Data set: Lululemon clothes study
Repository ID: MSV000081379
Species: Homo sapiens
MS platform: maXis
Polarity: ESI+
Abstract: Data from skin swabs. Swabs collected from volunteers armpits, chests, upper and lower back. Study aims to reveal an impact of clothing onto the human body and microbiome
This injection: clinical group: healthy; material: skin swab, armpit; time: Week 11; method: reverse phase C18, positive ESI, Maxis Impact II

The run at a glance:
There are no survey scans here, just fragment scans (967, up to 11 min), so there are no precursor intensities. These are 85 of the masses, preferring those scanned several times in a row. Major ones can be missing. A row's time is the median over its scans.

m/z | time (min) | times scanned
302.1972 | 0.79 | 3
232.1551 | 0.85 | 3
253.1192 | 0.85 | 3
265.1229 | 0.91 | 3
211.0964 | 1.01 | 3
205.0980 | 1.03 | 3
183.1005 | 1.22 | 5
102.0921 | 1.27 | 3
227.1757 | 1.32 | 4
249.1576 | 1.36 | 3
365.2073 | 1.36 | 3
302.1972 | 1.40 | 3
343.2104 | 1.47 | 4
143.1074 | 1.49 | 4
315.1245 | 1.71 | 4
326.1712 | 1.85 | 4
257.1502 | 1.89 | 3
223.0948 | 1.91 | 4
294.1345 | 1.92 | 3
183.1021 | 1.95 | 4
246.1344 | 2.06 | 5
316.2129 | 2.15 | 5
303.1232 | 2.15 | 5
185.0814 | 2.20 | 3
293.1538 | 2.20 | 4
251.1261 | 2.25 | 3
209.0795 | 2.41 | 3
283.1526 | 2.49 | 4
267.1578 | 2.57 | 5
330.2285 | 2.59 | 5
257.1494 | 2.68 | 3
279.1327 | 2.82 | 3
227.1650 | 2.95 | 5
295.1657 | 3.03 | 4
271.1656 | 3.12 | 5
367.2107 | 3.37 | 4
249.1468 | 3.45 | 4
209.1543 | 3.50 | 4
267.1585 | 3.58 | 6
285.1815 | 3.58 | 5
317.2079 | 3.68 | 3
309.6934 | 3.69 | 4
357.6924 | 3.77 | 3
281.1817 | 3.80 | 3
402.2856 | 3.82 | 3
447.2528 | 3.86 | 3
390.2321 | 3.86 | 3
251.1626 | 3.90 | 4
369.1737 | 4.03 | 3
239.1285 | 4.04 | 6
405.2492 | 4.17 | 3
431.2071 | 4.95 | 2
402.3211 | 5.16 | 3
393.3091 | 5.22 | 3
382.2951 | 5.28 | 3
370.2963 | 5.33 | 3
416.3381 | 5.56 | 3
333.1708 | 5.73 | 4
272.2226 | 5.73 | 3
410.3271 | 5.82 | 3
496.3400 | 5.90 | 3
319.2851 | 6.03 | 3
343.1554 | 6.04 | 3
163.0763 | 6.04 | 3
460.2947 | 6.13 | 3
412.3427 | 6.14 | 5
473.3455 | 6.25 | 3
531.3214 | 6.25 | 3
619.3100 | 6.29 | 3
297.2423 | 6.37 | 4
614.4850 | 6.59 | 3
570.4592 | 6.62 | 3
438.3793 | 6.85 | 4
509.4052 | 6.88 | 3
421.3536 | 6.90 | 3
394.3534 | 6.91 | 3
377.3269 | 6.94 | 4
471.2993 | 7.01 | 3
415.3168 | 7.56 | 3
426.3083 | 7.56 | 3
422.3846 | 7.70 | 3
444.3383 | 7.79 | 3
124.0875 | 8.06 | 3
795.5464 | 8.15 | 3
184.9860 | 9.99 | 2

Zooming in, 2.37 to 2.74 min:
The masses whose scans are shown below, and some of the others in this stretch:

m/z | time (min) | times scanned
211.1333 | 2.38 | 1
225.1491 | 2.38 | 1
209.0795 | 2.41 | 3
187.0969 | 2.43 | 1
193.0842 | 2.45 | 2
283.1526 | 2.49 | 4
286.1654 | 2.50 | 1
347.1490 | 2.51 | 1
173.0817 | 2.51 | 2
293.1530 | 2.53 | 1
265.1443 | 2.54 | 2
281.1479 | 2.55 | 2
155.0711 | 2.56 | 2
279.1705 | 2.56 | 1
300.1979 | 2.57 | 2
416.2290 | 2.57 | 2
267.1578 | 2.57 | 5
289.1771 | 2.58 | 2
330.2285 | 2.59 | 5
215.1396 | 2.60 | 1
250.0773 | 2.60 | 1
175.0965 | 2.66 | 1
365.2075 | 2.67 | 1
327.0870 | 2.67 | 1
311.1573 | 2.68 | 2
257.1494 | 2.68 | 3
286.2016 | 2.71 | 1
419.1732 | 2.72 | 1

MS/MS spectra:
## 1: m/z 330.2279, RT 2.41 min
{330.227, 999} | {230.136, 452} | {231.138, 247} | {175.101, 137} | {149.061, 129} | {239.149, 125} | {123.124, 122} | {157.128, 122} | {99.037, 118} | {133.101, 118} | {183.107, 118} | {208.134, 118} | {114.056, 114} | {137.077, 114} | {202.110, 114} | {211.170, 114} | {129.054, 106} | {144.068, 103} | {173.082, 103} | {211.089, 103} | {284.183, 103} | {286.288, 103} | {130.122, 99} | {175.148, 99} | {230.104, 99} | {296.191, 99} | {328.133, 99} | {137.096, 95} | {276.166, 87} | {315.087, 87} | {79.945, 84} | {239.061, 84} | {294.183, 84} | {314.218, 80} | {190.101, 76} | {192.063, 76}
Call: Best ion formula, uncertain: C17H32NO5+. A better scan would help confirm this.

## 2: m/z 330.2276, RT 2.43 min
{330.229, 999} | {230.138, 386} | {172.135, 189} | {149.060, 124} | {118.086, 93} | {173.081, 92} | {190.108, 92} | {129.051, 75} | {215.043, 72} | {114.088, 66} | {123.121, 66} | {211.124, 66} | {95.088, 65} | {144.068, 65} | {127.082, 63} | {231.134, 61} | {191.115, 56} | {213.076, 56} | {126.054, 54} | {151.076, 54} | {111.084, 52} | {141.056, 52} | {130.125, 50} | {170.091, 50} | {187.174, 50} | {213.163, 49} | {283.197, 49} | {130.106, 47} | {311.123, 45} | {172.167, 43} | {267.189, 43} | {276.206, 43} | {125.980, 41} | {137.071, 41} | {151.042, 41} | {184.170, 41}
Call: Best ion formula, uncertain: C17H32NO5+. A better scan would help confirm this. Estimated probability 0.76.
Chance of each structure for C17H31NO5 [M+H]+: CCOC(=O)CCC(=O)OC1CC(C)(C)N(CCO)C(C)(C)C1 (in silico), p=0.14; none of these, p=0.86
Peak assignments: m/z 118.086 C5H12NO2+; m/z 126.054 C6H8NO2+; m/z 130.125 C7H16NO+; m/z 141.056 C7H9O3+; m/z 149.060 C9H9O2+; m/z 151.076 C9H11O2+; m/z 172.135 C9H18NO2+; m/z 173.081 C8H13O4+; m/z 184.170 C11H22NO+; m/z 190.108 C8H16NO4+; m/z 213.163 C16H21+; m/z 230.138 C11H20NO4+; m/z 330.229 precursor

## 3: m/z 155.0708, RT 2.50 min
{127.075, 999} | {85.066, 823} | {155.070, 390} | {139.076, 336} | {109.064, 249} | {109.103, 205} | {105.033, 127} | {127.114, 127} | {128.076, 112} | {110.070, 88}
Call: Best ion formula, uncertain: C8H11O3+. Estimated probability 0.75.
Chance of each structure for C8H10O3 [M+H]+: hexahydrophthalic anhydride, O=C1OC(=O)C2CCCCC12, p=0.15; 3-butan-2-ylfuran-2,5-dione, CCC(C)C1=CC(=O)OC1=O, p=0.06; none of these, p=0.79
Peak assignments: m/z 85.066 C5H9O+ (loss of C3H2O2); m/z 105.033 C7H5O+; m/z 109.064 C7H9O+ (loss of CH2O2); m/z 127.075 C7H11O2+ (loss of CO); m/z 155.070 precursor

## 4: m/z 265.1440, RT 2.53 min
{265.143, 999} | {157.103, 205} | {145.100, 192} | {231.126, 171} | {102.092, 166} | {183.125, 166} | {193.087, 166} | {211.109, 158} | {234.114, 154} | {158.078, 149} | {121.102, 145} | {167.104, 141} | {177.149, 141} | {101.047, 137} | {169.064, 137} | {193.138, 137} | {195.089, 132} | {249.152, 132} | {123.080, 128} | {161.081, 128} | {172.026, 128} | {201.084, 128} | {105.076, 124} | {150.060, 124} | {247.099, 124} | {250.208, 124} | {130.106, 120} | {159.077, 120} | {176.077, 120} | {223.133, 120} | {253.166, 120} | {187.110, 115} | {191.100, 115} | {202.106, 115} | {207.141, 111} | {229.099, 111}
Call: Best ion formula, uncertain: C15H21O4+. Much of the strong signal is not assigned to this ion.

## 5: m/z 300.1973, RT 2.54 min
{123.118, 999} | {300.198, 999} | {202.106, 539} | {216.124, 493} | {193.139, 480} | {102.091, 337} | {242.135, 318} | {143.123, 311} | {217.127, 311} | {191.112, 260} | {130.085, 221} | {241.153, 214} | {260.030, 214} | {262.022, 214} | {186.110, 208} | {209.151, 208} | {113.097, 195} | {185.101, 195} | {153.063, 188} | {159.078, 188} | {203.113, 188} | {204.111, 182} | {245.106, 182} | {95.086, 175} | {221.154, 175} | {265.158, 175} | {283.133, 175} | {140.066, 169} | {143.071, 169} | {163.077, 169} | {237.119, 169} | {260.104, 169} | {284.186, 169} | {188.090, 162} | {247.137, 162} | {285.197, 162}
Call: Mass differences fit H2O + NH3 to 265.158. Small ions: 123.118 C9H15+. No confident formula. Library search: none.

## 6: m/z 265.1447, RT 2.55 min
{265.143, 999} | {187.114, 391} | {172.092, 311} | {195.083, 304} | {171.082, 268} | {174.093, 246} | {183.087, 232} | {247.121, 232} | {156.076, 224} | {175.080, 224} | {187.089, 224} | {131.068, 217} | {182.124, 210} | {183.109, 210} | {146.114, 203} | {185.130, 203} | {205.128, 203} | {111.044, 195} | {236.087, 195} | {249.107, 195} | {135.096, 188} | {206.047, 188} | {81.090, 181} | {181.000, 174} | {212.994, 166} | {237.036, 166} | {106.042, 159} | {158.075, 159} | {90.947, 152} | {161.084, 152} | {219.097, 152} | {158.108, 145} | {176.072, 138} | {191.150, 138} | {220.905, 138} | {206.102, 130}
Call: Best ion formula, uncertain: C15H21O4+. A better scan would help confirm this. Much of the strong signal is not assigned to this ion.

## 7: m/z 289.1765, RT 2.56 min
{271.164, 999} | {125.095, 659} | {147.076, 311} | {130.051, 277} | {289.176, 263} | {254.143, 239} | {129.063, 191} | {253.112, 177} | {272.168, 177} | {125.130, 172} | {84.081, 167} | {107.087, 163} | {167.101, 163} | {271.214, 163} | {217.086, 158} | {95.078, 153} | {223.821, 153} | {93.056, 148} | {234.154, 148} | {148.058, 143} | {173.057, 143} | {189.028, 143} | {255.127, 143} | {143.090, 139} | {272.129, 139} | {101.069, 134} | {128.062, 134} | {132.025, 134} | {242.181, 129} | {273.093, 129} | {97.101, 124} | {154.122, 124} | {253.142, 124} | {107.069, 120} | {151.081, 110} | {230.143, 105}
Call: Best ion formula, uncertain: C13H25N2O5+. A better scan would help confirm this. Estimated probability 0.82.
Chance of each structure for C13H24N2O5 [M+H]+: CCCCC(C)(O)CC(=O)NC(CCC(N)=O)C(=O)O, p=0.06; 5-amino-2-(3-hydroxyoctanoylamino)-5-oxopentanoic acid, CCCCCC(O)CC(=O)NC(CCC(N)=O)C(=O)O (in silico), p=0.04; none of these, p=0.90
Peak assignments: m/z 84.081 C5H10N+; m/z 93.056 C3H9O3+; m/z 97.101 C7H13+; m/z 107.069 C4H11O3+; m/z 107.087 C8H11+; m/z 125.095 C8H13O+; m/z 130.051 C5H8NO3+; m/z 147.076 C5H11N2O3+; m/z 154.122 C9H16NO+; m/z 167.101 C5H15N2O4+; m/z 173.057 C6H9N2O4+; m/z 271.164 C13H23N2O4+ (loss of H2O); m/z 289.176 precursor

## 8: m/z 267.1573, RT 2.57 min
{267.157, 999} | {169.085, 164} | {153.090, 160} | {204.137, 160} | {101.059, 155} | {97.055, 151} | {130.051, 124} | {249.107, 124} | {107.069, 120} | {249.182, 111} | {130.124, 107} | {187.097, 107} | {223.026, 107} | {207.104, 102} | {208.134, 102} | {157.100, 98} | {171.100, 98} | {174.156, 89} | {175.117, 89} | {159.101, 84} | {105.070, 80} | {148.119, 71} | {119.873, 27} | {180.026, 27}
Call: Best ion formula, uncertain: C15H23O4+. A better scan would help confirm this. Estimated probability 0.74.
Peak assignments: m/z 101.059 C5H9O2+; m/z 105.070 C8H9+; m/z 107.069 C4H11O3+; m/z 153.090 C9H13O2+; m/z 157.100 C12H13+; m/z 159.101 C8H15O3+; m/z 169.085 C9H13O3+ (loss of C6H10O); m/z 171.100 C9H15O3+ (loss of C6H8O); m/z 187.097 C9H15O4+ (loss of C6H8); m/z 207.104 C12H15O3+ (loss of C3H8O); m/z 267.157 precursor

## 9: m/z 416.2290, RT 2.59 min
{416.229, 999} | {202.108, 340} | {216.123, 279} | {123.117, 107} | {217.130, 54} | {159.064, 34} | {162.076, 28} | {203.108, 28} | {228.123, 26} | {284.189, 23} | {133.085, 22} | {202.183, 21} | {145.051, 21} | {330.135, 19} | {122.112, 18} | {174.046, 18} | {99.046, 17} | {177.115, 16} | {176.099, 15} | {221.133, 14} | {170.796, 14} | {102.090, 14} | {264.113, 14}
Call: Best ion formula, uncertain: C20H34NO8+. Estimated probability 0.51.
Peak assignments: m/z 102.090 C5H12NO+; m/z 123.117 C9H15+; m/z 133.085 C6H13O3+; m/z 145.051 C6H9O4+; m/z 159.064 C7H11O4+; m/z 162.076 C6H12NO4+; m/z 202.108 C9H16NO4+; m/z 203.108 C13H15O2+; m/z 216.123 C10H18NO4+; m/z 221.133 C17H17+; m/z 228.123 C11H18NO4+; m/z 284.189 C15H26NO4+; m/z 416.229 precursor

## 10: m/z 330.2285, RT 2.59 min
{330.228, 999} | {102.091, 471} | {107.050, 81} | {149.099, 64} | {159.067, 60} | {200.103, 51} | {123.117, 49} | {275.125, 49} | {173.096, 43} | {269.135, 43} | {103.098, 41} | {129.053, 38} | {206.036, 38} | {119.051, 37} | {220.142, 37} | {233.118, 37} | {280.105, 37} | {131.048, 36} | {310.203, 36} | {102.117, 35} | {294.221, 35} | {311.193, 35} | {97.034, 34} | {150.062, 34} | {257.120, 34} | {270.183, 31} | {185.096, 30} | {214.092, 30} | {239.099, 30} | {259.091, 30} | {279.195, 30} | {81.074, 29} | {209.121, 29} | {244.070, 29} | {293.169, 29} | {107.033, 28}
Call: C17H32NO5+; most likely C17H31NO5 as [M+H]+. No structure assigned. A better scan would help confirm this. Estimated probability 0.80.
Chance of each structure for C17H31NO5 [M+H]+: CCOC(=O)CCC(=O)OC1CC(C)(C)N(CCO)C(C)(C)C1 (in silico), p=0.16; CCOC(=O)CCC(=O)OC(C)N1C(C)(C)CC(O)CC1(C)C, p=0.03; none of these, p=0.81
Peak assignments: m/z 102.091 C5H12NO+; m/z 107.033 C3H7O4+; m/z 107.050 C7H7O+; m/z 119.051 C8H7O+; m/z 123.117 C9H15+; m/z 129.053 C6H9O3+; m/z 131.048 C9H7O+; m/z 159.067 C7H11O4+; m/z 173.096 C12H13O+; m/z 330.228 precursor

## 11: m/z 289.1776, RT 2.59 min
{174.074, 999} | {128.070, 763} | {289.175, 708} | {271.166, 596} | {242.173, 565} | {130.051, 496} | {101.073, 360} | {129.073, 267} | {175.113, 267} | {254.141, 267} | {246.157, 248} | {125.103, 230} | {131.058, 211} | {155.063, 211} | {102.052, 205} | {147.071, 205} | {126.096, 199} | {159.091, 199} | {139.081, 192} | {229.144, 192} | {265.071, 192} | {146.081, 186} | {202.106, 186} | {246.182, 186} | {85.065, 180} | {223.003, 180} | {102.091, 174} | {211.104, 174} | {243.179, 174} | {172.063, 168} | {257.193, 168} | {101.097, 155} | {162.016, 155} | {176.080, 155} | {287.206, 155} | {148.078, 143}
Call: Best ion formula, uncertain: C13H25N2O5+. A better scan would help confirm this.

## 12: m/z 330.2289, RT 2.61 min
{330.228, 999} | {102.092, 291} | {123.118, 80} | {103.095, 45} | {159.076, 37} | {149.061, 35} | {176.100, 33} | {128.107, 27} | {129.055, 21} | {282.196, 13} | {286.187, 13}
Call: C17H32NO5+; most likely C17H31NO5 as [M+H]+. No structure assigned. Estimated probability 0.81. Class: Fatty Acyls. A better scan would help confirm this.
Chance of each structure for C17H31NO5 [M+H]+: CCOC(=O)CCC(=O)OC1CC(C)(C)N(CCO)C(C)(C)C1 (in silico), p=0.16; CCOC(=O)CCC(=O)OC(C)N1C(C)(C)CC(O)CC1(C)C, p=0.03; none of these, p=0.81
Peak assignments: m/z 102.092 C5H12NO+; m/z 123.118 C9H15+; m/z 128.107 C7H14NO+; m/z 129.055 C6H9O3+; m/z 149.061 C9H9O2+; m/z 330.228 precursor

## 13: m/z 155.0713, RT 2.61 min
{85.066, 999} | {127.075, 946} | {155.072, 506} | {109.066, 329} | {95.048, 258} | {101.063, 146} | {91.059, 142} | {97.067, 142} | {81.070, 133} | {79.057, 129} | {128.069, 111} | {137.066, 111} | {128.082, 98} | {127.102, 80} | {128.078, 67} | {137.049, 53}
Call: The ion is C8H11O3+. A better scan would help confirm this. Estimated probability 0.97.
Peak assignments: m/z 81.070 C6H9+ (loss of C2H2O3); m/z 85.066 C5H9O+ (loss of C3H2O2); m/z 95.048 C6H7O+ (loss of C2H4O2); m/z 109.066 C7H9O+ (loss of CH2O2); m/z 127.075 C7H11O2+ (loss of CO); m/z 155.072 precursor

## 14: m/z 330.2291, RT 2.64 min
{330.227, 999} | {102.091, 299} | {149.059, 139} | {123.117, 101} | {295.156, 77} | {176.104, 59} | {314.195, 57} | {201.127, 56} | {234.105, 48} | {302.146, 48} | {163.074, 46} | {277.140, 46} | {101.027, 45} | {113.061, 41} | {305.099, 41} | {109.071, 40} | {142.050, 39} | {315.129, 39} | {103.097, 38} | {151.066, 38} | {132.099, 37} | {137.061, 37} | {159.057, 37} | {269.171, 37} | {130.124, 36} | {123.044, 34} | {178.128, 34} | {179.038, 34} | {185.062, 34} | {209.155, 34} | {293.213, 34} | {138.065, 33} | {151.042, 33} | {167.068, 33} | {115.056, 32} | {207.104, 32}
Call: C17H32NO5+; most likely C17H31NO5 as [M+H]+. No structure assigned. A better scan would help confirm this. Estimated probability 0.77.
Chance of each structure for C17H31NO5 [M+H]+: CCOC(=O)CCC(=O)OC1CC(C)(C)N(CCO)C(C)(C)C1 (in silico), p=0.16; CCOC(=O)CCC(=O)OC(C)N1C(C)(C)CC(O)CC1(C)C, p=0.03; none of these, p=0.81
Peak assignments: m/z 102.091 C5H12NO+; m/z 113.061 C6H9O2+; m/z 115.056 C9H7+; m/z 123.044 C7H7O2+; m/z 123.117 C9H15+; m/z 130.124 C7H16NO+; m/z 137.061 C8H9O2+; m/z 142.050 C6H8NO3+; m/z 149.059 C9H9O2+; m/z 163.074 C10H11O2+; m/z 201.127 C14H17O+; m/z 209.155 C13H21O2+; m/z 314.195 C16H28NO5+ (loss of CH4); m/z 330.227 precursor

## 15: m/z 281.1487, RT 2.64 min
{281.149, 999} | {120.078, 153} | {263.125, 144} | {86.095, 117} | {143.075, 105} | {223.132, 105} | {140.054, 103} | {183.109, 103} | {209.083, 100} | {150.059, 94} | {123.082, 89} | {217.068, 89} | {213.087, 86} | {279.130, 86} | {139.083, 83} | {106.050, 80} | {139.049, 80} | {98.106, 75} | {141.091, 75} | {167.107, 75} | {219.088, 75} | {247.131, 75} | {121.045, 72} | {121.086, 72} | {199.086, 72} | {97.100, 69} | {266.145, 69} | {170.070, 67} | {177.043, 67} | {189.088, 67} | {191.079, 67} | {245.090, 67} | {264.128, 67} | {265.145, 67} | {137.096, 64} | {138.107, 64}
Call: Best ion formula, uncertain: C14H21N2O4+. The call may need more than this one scan.

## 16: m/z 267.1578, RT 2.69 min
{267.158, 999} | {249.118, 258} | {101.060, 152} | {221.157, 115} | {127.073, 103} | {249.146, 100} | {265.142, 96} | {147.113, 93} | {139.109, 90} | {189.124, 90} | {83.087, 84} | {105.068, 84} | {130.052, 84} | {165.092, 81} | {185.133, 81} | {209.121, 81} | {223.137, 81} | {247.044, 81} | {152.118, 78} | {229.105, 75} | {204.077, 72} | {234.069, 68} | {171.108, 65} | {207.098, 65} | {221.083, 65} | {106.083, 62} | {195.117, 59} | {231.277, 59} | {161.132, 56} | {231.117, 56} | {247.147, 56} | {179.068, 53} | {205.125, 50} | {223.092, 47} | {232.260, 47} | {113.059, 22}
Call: Best ion formula, uncertain: C15H23O4+. A better scan would help confirm this.

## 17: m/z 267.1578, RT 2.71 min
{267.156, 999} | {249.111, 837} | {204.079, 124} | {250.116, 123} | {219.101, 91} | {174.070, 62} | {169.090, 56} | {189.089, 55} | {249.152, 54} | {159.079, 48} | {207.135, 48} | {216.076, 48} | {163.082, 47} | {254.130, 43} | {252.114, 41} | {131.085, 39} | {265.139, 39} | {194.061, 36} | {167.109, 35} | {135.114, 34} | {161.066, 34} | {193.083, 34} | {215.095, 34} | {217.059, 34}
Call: Best ion formula, uncertain: C15H23O4+. A better scan would help confirm this.

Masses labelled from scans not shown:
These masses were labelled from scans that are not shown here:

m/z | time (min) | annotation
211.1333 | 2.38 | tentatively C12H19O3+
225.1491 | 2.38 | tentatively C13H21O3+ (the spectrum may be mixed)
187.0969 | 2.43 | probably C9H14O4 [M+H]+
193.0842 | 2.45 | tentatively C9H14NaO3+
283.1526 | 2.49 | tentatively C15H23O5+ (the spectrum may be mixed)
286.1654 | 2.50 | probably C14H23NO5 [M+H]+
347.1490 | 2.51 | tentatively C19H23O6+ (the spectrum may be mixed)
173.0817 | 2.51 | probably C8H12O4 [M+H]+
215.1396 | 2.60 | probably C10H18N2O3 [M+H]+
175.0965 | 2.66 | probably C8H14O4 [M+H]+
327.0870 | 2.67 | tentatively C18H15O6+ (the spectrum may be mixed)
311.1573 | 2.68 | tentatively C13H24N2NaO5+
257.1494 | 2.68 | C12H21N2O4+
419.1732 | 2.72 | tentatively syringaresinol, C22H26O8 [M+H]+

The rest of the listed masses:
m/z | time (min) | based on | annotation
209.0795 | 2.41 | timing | probably [M+Na]+ of the molecule that gives 187.0969 (C9H14O4)
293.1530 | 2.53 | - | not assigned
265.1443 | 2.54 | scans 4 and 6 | tentatively C15H21O4+ (the spectrum may be mixed)
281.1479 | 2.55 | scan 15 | tentatively C14H21N2O4+
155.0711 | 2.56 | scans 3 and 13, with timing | probably [M+H-H2O]+ of the molecule that gives 173.0817 (C8H12O4)
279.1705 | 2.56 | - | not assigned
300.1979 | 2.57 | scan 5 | not assigned
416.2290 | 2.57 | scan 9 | tentatively C20H34NO8+
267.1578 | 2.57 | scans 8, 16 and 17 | tentatively C15H23O4+
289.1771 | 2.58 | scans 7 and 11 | tentatively C13H25N2O5+
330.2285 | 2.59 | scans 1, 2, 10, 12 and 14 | probably C17H31NO5 [M+H]+
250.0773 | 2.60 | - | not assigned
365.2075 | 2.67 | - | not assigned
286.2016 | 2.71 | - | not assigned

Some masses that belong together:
- At 2.43 min, 2 masses probably come from one molecule, C9H14O4: 187.0969 [M+H]+ and 209.0795 [M+Na]+.
- At 2.51 min, 2 masses probably come from one molecule, C8H12O4: 173.0817 [M+H]+ and 155.0711 [M+H-H2O]+.